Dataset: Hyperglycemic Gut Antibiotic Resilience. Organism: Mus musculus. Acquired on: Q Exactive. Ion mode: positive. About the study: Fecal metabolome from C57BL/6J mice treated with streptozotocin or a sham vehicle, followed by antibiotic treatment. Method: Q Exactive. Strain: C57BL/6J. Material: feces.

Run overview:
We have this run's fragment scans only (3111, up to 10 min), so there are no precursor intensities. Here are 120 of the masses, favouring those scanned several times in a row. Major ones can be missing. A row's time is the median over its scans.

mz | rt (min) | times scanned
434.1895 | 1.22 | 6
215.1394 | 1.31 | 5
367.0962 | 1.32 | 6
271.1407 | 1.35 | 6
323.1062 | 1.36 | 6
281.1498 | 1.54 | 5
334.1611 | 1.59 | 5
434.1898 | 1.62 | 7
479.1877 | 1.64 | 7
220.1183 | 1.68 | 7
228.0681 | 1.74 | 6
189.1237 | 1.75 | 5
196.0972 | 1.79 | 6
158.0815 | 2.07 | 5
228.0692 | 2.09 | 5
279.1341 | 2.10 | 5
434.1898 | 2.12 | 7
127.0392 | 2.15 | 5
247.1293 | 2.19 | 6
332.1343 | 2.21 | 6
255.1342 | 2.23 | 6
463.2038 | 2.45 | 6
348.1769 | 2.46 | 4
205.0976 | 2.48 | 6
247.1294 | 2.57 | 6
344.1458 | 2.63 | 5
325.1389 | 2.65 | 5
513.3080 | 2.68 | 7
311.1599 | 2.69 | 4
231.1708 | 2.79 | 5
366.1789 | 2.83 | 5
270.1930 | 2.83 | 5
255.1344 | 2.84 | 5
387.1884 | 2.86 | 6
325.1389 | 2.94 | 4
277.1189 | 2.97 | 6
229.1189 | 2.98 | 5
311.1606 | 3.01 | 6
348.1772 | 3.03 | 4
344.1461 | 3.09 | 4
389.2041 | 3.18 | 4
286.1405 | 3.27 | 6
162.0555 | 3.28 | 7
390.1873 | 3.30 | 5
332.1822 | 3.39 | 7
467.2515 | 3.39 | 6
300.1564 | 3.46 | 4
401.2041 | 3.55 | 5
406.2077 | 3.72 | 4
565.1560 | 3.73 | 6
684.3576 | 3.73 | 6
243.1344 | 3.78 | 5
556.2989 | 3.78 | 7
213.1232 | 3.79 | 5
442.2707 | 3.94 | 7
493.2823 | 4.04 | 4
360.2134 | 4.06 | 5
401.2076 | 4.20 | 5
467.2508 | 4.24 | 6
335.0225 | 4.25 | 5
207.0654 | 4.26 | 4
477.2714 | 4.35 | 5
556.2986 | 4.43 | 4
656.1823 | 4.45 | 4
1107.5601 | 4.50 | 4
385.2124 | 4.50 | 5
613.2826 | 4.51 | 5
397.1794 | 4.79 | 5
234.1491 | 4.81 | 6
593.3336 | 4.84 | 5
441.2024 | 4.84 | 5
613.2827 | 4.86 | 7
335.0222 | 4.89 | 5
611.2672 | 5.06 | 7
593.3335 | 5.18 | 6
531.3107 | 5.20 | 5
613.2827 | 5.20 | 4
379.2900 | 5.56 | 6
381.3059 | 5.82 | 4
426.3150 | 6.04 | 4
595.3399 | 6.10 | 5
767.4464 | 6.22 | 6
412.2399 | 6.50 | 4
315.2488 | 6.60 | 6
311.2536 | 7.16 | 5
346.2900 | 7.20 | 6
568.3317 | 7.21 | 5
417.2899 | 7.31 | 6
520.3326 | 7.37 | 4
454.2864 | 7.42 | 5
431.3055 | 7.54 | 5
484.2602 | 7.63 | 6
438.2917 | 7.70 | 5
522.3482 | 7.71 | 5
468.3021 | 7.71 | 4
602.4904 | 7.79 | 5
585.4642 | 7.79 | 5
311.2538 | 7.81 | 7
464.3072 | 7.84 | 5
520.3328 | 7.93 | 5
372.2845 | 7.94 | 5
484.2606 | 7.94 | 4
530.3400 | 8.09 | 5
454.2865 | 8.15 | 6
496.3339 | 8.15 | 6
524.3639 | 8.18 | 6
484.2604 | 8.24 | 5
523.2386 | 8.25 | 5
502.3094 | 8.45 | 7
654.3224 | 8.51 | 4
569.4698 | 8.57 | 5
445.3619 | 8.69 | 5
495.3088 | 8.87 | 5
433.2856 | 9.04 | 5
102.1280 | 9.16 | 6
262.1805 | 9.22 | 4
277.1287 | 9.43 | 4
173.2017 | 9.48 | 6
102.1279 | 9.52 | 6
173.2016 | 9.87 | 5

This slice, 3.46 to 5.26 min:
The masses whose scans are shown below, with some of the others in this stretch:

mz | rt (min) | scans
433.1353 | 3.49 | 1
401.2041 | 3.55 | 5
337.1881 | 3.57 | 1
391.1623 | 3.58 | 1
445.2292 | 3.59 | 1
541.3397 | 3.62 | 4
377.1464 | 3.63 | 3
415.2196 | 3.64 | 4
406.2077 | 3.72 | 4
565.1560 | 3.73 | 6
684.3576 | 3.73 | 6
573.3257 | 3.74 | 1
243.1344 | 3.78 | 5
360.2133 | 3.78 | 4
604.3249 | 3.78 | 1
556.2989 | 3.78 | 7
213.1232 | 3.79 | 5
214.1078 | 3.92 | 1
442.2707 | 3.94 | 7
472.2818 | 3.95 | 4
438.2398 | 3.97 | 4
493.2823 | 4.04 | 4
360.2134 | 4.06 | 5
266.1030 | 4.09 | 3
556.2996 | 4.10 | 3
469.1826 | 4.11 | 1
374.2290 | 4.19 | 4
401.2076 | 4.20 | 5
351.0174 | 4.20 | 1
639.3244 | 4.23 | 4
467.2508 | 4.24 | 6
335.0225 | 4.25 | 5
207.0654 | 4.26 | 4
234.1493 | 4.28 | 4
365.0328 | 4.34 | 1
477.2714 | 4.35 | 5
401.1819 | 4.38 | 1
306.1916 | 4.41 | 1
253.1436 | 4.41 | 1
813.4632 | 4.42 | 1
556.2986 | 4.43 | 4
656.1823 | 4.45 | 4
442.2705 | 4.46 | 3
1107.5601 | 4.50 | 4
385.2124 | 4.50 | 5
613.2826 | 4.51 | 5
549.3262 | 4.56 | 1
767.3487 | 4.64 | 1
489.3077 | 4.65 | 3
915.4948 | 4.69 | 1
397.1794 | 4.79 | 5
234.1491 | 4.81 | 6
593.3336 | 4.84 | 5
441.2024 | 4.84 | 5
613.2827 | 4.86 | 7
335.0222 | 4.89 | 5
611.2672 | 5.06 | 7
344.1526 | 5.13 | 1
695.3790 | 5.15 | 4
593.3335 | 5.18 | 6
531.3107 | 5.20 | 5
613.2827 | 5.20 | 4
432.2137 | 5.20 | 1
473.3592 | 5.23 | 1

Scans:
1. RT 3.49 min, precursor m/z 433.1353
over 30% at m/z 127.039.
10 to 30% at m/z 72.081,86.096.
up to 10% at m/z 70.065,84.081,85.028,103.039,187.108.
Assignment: Formula candidates: C19H21N4O8+ 0.24. Fragments with one fitting formula: 103.039 C4H7O3+, 86.096 C5H12N+, 85.028 C4H5O2+, 84.081 C5H10N+, 72.081 C4H10N+, 70.065 C4H8N+. Possible markers: 86.096 (leucine or isoleucine immonium).

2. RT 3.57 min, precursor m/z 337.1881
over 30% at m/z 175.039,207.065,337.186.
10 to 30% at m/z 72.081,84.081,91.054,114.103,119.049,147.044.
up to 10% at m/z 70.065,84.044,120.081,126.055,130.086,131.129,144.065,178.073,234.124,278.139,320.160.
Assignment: Likely Sinapoylagmatine, COc1cc(C=CC(=O)NCCCCN=C(N)N)cc(OC)c1O or a close isomer (C16H24N4O4, [M+H]+). Class: Cinnamic acids and derivatives.
Annotated peaks:
337.186 C16H25N4O4+ precursor
320.160 C16H22N3O4+ (NH3 lost)
278.139 C15H20NO4+ (CH5N3 lost)
234.124 C12H16N3O2+
207.065 C11H11O4+
175.039 C10H7O3+
147.044 C9H7O2+
144.065 C6H10NO3+
131.129 C5H15N4+
130.086 C6H12NO2+
126.055 C6H8NO2+
120.081 C8H10N+
119.049 C8H7O+
114.103 C5H12N3+
91.054 C7H7+
84.081 C5H10N+
84.044 C4H6NO+
72.081 C4H10N+
70.065 C4H8N+
Chance of each structure for C16H24N4O4 [M+H]+:
Sinapoylagmatine, COc1cc(C=CC(=O)NCCCCN=C(N)N)cc(OC)c1O (35%)
something else (65%)

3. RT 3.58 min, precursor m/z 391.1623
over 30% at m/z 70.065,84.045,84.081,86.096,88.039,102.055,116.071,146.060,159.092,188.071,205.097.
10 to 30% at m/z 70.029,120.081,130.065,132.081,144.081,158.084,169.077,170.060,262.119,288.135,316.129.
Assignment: Formula candidates: C18H23N4O6+ 0.18. Neutral losses: C2H5NO2 to 316.129, C5H7NO3 to 262.119. Fragments with one fitting formula: 159.092 C10H11N2+, 144.081 C10H10N+, 132.081 C9H10N+, 130.065 C9H8N+, 120.081 C8H10N+, 116.071 C5H10NO2+, 102.055 C4H8NO2+, 88.039 C3H6NO2+, 86.096 C5H12N+, 84.081 C5H10N+, 84.045 C4H6NO+, 70.065 C4H8N+, 70.029 C3H4NO+. Possible markers: 159.092 (tryptophan immonium), 130.065 (indole methylene), 120.081 (phenylalanine immonium).

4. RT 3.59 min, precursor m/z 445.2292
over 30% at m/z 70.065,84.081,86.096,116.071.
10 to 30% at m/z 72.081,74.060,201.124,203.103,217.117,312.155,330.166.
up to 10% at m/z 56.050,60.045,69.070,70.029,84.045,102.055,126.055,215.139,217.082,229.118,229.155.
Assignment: Ion C19H33N4O8+, likely [M+H]+ of C19H32N4O8; structure open.
Annotated peaks:
330.166 C14H24N3O6+
312.155 C14H22N3O5+
229.155 C11H21N2O3+
229.118 C10H17N2O4+
217.117 C9H17N2O4+
217.082 C8H13N2O5+
215.139 C10H19N2O3+
203.103 C8H15N2O4+
201.124 C9H17N2O3+
126.055 C6H8NO2+
116.071 C5H10NO2+
102.055 C4H8NO2+
86.096 C5H12N+
84.081 C5H10N+
84.045 C4H6NO+
74.060 C3H8NO+
72.081 C4H10N+
70.065 C4H8N+
70.029 C3H4NO+
69.070 C5H9+
60.045 C2H6NO+
56.050 C3H6N+

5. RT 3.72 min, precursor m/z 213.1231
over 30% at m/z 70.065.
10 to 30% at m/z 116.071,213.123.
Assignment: [M+H]+ of C10H16N2O3; a weak lead is Pro-Pro, O=C(O)C1CCCN1C(=O)C1CCCN1 or something close to it. Class: Carboxylic acids and derivatives.
Annotated peaks:
213.123 C10H17N2O3+ precursor
116.071 C5H10NO2+ (C5H7NO lost)
70.065 C4H8N+

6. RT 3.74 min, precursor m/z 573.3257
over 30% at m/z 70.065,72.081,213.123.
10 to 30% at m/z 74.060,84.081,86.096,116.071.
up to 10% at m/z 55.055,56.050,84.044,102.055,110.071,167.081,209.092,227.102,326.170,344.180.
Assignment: Ion C25H45N6O9+, likely [M+NH4]+ of C25H41N5O9; structure open.
Annotated peaks:
326.170 C15H24N3O5+
227.102 C10H15N2O4+
213.123 C10H17N2O3+
209.092 C10H13N2O3+
167.081 C8H11N2O2+
116.071 C5H10NO2+
110.071 C5H8N3+
102.055 C4H8NO2+
86.096 C5H12N+
84.081 C5H10N+
84.044 C4H6NO+
74.060 C3H8NO+
72.081 C4H10N+
70.065 C4H8N+
56.050 C3H6N+
55.055 C4H7+

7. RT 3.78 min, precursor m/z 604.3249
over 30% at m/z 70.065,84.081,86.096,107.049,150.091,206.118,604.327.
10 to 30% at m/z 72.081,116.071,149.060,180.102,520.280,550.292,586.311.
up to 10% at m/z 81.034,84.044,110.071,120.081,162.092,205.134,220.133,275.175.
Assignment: Formula candidates: C31H46N3O9+ 0.10. Neutral losses: H2O to 586.311, 3 H2O to 550.292. Fragments with one fitting formula: 120.081 C8H10N+, 116.071 C5H10NO2+, 86.096 C5H12N+, 84.081 C5H10N+, 84.044 C4H6NO+, 72.081 C4H10N+, 70.065 C4H8N+. Possible markers: 86.096 (leucine or isoleucine immonium), 84.081 (lysine or pipecolate immonium), 70.065 (proline immonium).

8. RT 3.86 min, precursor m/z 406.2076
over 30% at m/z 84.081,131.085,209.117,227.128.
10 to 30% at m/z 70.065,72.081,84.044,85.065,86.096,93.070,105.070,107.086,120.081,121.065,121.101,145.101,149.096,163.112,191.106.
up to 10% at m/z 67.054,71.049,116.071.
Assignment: The ion is C18H32NO9+. Class: Fatty Acyls. A better scan would help confirm this.
Annotated peaks:
227.128 C12H19O4+
209.117 C12H17O3+
191.106 C12H15O2+
163.112 C11H15O+
149.096 C10H13O+
145.101 C11H13+
131.085 C10H11+
121.101 C9H13+
121.065 C8H9O+
107.086 C8H11+
105.070 C8H9+
93.070 C7H9+
85.065 C5H9O+
71.049 C4H7O+
67.054 C5H7+

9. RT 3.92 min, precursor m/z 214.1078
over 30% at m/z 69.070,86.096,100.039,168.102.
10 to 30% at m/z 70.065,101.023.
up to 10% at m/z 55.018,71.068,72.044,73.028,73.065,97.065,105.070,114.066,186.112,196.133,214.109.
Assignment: Likely 2-(3-carboxypropanoylamino)-3-methylpentanoic acid, CCC(C)C(NC(=O)CCC(=O)O)C(=O)O or a close isomer (C10H17NO5, [M+H-H2O]+). Class: Carboxylic acids and derivatives.
Annotated peaks:
214.109 C10H16NO4+ precursor
186.112 C9H16NO3+ (CO lost)
168.102 C9H14NO2+ (CH2O2 lost)
105.070 C8H9+
101.023 C4H5O3+
100.039 C4H6NO2+
97.065 C6H9O+
86.096 C5H12N+
73.065 C4H9O+
73.028 C3H5O2+
72.044 C3H6NO+
70.065 C4H8N+
69.070 C5H9+
55.018 C3H3O+

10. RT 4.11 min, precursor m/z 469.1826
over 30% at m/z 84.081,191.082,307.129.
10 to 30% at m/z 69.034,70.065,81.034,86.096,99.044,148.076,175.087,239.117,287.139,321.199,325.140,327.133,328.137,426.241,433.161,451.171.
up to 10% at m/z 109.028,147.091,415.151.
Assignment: Ion C21H29N2O10+, likely [M+H]+ of C21H28N2O10; structure open.
Annotated peaks:
451.171 C21H27N2O9+ (H2O lost)
433.161 C21H25N2O8+ (2 H2O lost)
415.151 C21H23N2O7+ (3 H2O lost)
328.137 C15H22NO7+
327.133 C18H19N2O4+
325.140 C15H21N2O6+
307.129 C15H19N2O5+
287.139 C16H19N2O3+
239.117 C15H15N2O+
191.082 C10H11N2O2+
175.087 C10H11N2O+
148.076 C9H10NO+
147.091 C9H11N2+
109.028 C6H5O2+
99.044 C5H7O2+
86.096 C5H12N+
84.081 C5H10N+
81.034 C5H5O+
70.065 C4H8N+
69.034 C4H5O+

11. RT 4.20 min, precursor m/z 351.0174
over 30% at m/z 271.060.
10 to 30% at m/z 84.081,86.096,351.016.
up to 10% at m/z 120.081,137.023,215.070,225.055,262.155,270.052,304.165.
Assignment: Neutral losses: SO3 to 271.060. Fragments with one fitting formula: 120.081 C8H10N+, 86.096 C5H12N+, 84.081 C5H10N+. Possible markers: 84.081 (lysine or pipecolate immonium).

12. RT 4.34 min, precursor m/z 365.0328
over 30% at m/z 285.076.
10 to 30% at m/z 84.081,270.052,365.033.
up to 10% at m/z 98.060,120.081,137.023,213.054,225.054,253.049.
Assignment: Neutral losses: SO3 to 285.076. Fragments with one fitting formula: 120.081 C8H10N+, 98.060 C5H8NO+, 84.081 C5H10N+.

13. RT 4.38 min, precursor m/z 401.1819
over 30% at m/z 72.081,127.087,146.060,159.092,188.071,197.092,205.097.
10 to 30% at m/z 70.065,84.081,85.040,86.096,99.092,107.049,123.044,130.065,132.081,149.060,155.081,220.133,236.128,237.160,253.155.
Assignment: Ion C20H25N4O5+, likely [M+H]+ of C20H24N4O5; structure open. Class: Carboxylic acids and derivatives.
Annotated peaks:
253.155 C13H21N2O3+
237.160 C13H21N2O2+
236.128 C13H18NO3+
220.133 C13H18NO2+
205.097 C11H13N2O2+
197.092 C9H13N2O3+
188.071 C11H10NO2+
159.092 C10H11N2+
155.081 C7H11N2O2+
149.060 C9H9O2+
146.060 C9H8NO+
132.081 C9H10N+
130.065 C9H8N+
127.087 C6H11N2O+
123.044 C7H7O2+
107.049 C7H7O+
99.092 C5H11N2+
86.096 C5H12N+
85.040 C3H5N2O+
84.081 C5H10N+
72.081 C4H10N+
70.065 C4H8N+
Chance of each structure for C20H24N4O5 [M+H]+:
CC(C)C1N=C(O)C(CC(=O)NC(Cc2c[nH]c3ccccc23)C(=O)O)N=C1O (in silico) (8%)
CCCC1NC(=O)C(CC(=O)NC(Cc2c[nH]c3ccccc23)C(=O)O)NC1=O (in silico) (3%)
something else (89%)

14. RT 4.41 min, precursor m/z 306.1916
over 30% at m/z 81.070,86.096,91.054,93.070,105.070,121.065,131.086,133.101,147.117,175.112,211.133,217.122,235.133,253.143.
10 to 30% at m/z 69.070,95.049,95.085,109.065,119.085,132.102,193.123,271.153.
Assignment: The ion is C14H28NO6+.
Annotated peaks:
271.153 C14H23O5+ (H2O + NH3 lost)
253.143 C14H21O4+ (2 H2O + NH3 lost)
235.133 C14H19O3+
217.122 C14H17O2+
211.133 C12H19O3+
193.123 C12H17O2+
175.112 C12H15O+
147.117 C11H15+
133.101 C10H13+
131.086 C10H11+
121.065 C8H9O+
119.085 C9H11+
109.065 C7H9O+
105.070 C8H9+
95.085 C7H11+
95.049 C6H7O+
93.070 C7H9+
91.054 C7H7+
81.070 C6H9+
69.070 C5H9+

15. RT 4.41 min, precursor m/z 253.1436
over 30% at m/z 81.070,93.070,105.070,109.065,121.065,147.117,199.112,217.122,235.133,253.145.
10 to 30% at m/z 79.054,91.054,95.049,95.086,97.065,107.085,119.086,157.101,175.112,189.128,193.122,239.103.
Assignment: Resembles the [M+H-H2O]+ spectrum of alprostadil (CCCCCC(O)C=CC1C(O)CC(=O)C1CCCCCCC(=O)O, m/z 337.2373); the precursor differs by -C6H12. That gives C14H21O4+. The formula is firmer than the structure.
Annotated peaks:
253.145 C14H21O4+ precursor
235.133 C14H19O3+ (H2O lost)
217.122 C14H17O2+ (2 H2O lost)
199.112 C14H15O+ (3 H2O lost)
189.128 C13H17O+ (CH2O2 + H2O lost)
157.101 C12H13+
147.117 C11H15+
121.065 C8H9O+
119.086 C9H11+
109.065 C7H9O+
107.085 C8H11+
105.070 C8H9+
95.086 C7H11+
95.049 C6H7O+
93.070 C7H9+
91.054 C7H7+
81.070 C6H9+
79.054 C6H7+

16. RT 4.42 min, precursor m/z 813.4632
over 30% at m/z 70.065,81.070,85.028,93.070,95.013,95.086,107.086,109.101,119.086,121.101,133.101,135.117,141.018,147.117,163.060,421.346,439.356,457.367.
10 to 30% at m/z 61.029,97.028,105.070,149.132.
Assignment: Fragments with one fitting formula: 149.132 C11H17+, 147.117 C11H15+, 135.117 C10H15+, 133.101 C10H13+, 121.101 C9H13+, 119.086 C9H11+, 109.101 C8H13+, 107.086 C8H11+, 105.070 C8H9+, 95.086 C7H11+, 95.013 C5H3O2+, 93.070 C7H9+, 85.028 C4H5O2+, 81.070 C6H9+, 70.065 C4H8N+, 61.029 C2H5O2+. Possible markers: 70.065 (proline immonium).

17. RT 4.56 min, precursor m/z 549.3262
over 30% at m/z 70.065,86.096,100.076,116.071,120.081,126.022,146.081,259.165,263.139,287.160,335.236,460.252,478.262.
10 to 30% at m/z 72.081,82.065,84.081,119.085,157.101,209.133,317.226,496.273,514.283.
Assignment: Fragments with one fitting formula: 157.101 C12H13+, 146.081 C6H12NO3+, 120.081 C8H10N+, 119.085 C9H11+, 116.071 C5H10NO2+, 86.096 C5H12N+, 84.081 C5H10N+, 82.065 C5H8N+, 72.081 C4H10N+, 70.065 C4H8N+. Possible markers: 120.081 (phenylalanine immonium), 86.096 (leucine or isoleucine immonium), 84.081 (lysine or pipecolate immonium).

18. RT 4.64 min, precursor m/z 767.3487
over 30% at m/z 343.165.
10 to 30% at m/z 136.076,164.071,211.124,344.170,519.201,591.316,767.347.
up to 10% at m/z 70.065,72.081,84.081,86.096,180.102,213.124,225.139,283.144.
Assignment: Ion formula probably C39H51N4O12+.
Annotated peaks:
767.347 C39H51N4O12+ precursor
519.201 C30H31O8+
343.165 C19H23N2O4+
283.144 C17H19N2O2+
225.139 C15H17N2+
213.124 C10H17N2O3+
211.124 C14H15N2+
180.102 C10H14NO2+
164.071 C9H10NO2+
136.076 C8H10NO+
86.096 C5H12N+
84.081 C5H10N+
72.081 C4H10N+
70.065 C4H8N+

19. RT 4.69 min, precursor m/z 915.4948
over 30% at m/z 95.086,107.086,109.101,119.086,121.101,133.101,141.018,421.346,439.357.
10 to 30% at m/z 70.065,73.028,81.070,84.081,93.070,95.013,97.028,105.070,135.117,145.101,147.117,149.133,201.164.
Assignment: Fragments with one fitting formula: 149.133 C11H17+, 147.117 C11H15+, 145.101 C11H13+, 135.117 C10H15+, 133.101 C10H13+, 121.101 C9H13+, 119.086 C9H11+, 109.101 C8H13+, 107.086 C8H11+, 105.070 C8H9+, 95.086 C7H11+, 95.013 C5H3O2+, 93.070 C7H9+, 84.081 C5H10N+, 81.070 C6H9+, 73.028 C3H5O2+, 70.065 C4H8N+. Possible markers: 84.081 (lysine or pipecolate immonium), 70.065 (proline immonium).

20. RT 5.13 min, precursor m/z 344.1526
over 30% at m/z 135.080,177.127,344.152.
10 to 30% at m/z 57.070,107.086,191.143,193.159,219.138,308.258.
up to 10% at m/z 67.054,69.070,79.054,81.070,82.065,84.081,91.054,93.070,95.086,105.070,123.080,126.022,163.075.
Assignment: Ion formula probably C16H26NO5S+. A better scan would help confirm this.
Annotated peaks:
344.152 C16H26NO5S+ precursor
219.138 C14H19O2+
193.159 C13H21O+
191.143 C13H19O+
177.127 C12H17O+
163.075 C10H11O2+
135.080 C9H11O+
126.022 C2H8NO3S+
123.080 C8H11O+
107.086 C8H11+
105.070 C8H9+
95.086 C7H11+
93.070 C7H9+
91.054 C7H7+
84.081 C5H10N+
82.065 C5H8N+
81.070 C6H9+
79.054 C6H7+
69.070 C5H9+
67.054 C5H7+
57.070 C4H9+

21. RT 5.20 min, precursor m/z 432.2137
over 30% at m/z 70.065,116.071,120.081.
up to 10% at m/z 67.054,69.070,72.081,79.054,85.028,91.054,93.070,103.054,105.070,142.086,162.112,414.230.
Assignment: Formula candidates: C22H30N3O6+ 0.30. Fragments with one fitting formula: 120.081 C8H10N+, 116.071 C5H10NO2+, 93.070 C7H9+, 85.028 C4H5O2+, 72.081 C4H10N+, 70.065 C4H8N+, 69.070 C5H9+. Possible markers: 120.081 (phenylalanine immonium), 70.065 (proline immonium).

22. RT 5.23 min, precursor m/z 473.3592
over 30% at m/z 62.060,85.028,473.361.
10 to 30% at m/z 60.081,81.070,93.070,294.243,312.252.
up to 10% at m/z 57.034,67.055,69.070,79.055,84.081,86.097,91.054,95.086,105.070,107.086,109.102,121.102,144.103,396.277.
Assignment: Formula candidates: C25H49N2O6+ 0.59. Assuming C25H49N2O6+: assigned ions: 396.277 C22H38NO5+, 312.252 C18H34NO3+, 294.243 C18H32NO2+, 144.103 C7H14NO2+, 121.102 C9H13+, 109.102 C8H13+, 107.086 C8H11+, 105.070 C8H9+, 95.086 C7H11+, 93.070 C7H9+, 91.054 C7H7+, 86.097 C5H12N+, 85.028 C4H5O2+, 84.081 C5H10N+, 81.070 C6H9+, 79.055 C6H7+, 69.070 C5H9+, 67.055 C5H7+, 62.060 C2H8NO+, 60.081 C3H10N+, 57.034 C3H5O+.

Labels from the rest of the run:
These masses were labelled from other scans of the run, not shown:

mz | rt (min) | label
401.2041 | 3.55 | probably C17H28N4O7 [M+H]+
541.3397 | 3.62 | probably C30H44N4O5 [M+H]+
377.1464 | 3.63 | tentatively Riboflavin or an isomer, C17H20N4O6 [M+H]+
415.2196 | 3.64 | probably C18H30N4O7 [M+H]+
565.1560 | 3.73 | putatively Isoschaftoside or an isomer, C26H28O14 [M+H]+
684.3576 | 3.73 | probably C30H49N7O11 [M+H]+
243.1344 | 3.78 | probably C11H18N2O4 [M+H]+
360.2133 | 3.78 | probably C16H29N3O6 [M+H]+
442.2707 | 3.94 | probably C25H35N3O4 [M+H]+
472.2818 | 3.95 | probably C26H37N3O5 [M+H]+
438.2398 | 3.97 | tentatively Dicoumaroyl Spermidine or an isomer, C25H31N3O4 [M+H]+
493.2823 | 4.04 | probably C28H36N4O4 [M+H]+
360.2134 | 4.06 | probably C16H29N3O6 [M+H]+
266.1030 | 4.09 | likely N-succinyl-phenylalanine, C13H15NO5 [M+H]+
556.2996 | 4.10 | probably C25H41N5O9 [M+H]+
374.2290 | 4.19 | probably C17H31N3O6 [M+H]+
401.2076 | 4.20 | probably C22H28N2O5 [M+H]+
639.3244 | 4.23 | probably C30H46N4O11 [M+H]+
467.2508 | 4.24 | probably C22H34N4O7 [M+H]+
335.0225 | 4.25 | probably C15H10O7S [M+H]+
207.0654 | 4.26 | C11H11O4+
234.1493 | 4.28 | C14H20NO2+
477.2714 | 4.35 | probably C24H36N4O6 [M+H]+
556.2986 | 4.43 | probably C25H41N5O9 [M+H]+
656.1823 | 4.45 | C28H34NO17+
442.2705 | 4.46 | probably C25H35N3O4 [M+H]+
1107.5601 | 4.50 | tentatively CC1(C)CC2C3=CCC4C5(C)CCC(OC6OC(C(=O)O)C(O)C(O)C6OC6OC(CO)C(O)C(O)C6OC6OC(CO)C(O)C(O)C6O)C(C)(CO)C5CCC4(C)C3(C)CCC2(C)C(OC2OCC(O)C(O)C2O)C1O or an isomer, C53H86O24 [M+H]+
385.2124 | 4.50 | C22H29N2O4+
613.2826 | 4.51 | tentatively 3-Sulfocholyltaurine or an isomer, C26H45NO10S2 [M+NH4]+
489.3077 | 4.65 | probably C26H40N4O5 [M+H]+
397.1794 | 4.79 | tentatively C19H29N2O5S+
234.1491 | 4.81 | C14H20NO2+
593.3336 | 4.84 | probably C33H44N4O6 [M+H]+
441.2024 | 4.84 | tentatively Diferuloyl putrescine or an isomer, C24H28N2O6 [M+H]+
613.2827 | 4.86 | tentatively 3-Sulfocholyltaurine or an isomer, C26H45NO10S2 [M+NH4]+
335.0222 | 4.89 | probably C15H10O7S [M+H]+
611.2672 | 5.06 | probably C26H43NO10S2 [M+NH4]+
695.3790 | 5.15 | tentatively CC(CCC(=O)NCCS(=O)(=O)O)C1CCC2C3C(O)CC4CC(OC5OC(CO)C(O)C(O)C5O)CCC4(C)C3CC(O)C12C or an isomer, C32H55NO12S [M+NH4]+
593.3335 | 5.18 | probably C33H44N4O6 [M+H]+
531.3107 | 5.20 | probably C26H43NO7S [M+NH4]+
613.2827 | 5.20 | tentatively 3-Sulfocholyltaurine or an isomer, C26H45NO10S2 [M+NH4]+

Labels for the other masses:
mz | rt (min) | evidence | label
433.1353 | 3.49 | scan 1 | unlabelled
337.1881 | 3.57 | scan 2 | likely Sinapoylagmatine or an isomer, C16H24N4O4 [M+H]+
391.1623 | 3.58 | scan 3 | unlabelled
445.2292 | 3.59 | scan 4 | probably C19H32N4O8 [M+H]+
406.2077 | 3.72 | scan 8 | probably C18H32NO9+
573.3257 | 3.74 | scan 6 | probably C25H41N5O9 [M+NH4]+
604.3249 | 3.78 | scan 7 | unlabelled
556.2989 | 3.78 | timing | probably [M+H]+ of the molecule that gives 573.3257 (C25H41N5O9)
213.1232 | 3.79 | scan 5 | tentatively Pro-Pro or an isomer, C10H16N2O3 [M+H]+
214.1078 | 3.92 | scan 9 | likely 2-(3-carboxypropanoylamino)-3-methylpentanoic acid or an isomer, C10H17NO5 [M+H-H2O]+
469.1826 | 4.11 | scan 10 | probably C21H28N2O10 [M+H]+
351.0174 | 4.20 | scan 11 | unlabelled
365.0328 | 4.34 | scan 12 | unlabelled
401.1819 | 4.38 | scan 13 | probably C20H24N4O5 [M+H]+
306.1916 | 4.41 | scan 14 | C14H28NO6+
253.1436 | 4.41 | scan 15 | C14H21O4+
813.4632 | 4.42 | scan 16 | unlabelled
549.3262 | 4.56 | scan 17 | unlabelled
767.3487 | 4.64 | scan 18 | tentatively C39H51N4O12+
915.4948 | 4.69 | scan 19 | unlabelled
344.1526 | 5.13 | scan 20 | tentatively C16H26NO5S+
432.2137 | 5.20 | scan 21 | unlabelled
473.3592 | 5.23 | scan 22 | unlabelled

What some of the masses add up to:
- At 3.74 min, 2 masses probably come from one molecule, C25H41N5O9: 573.3257 [M+NH4]+ and 556.2989 [M+H]+.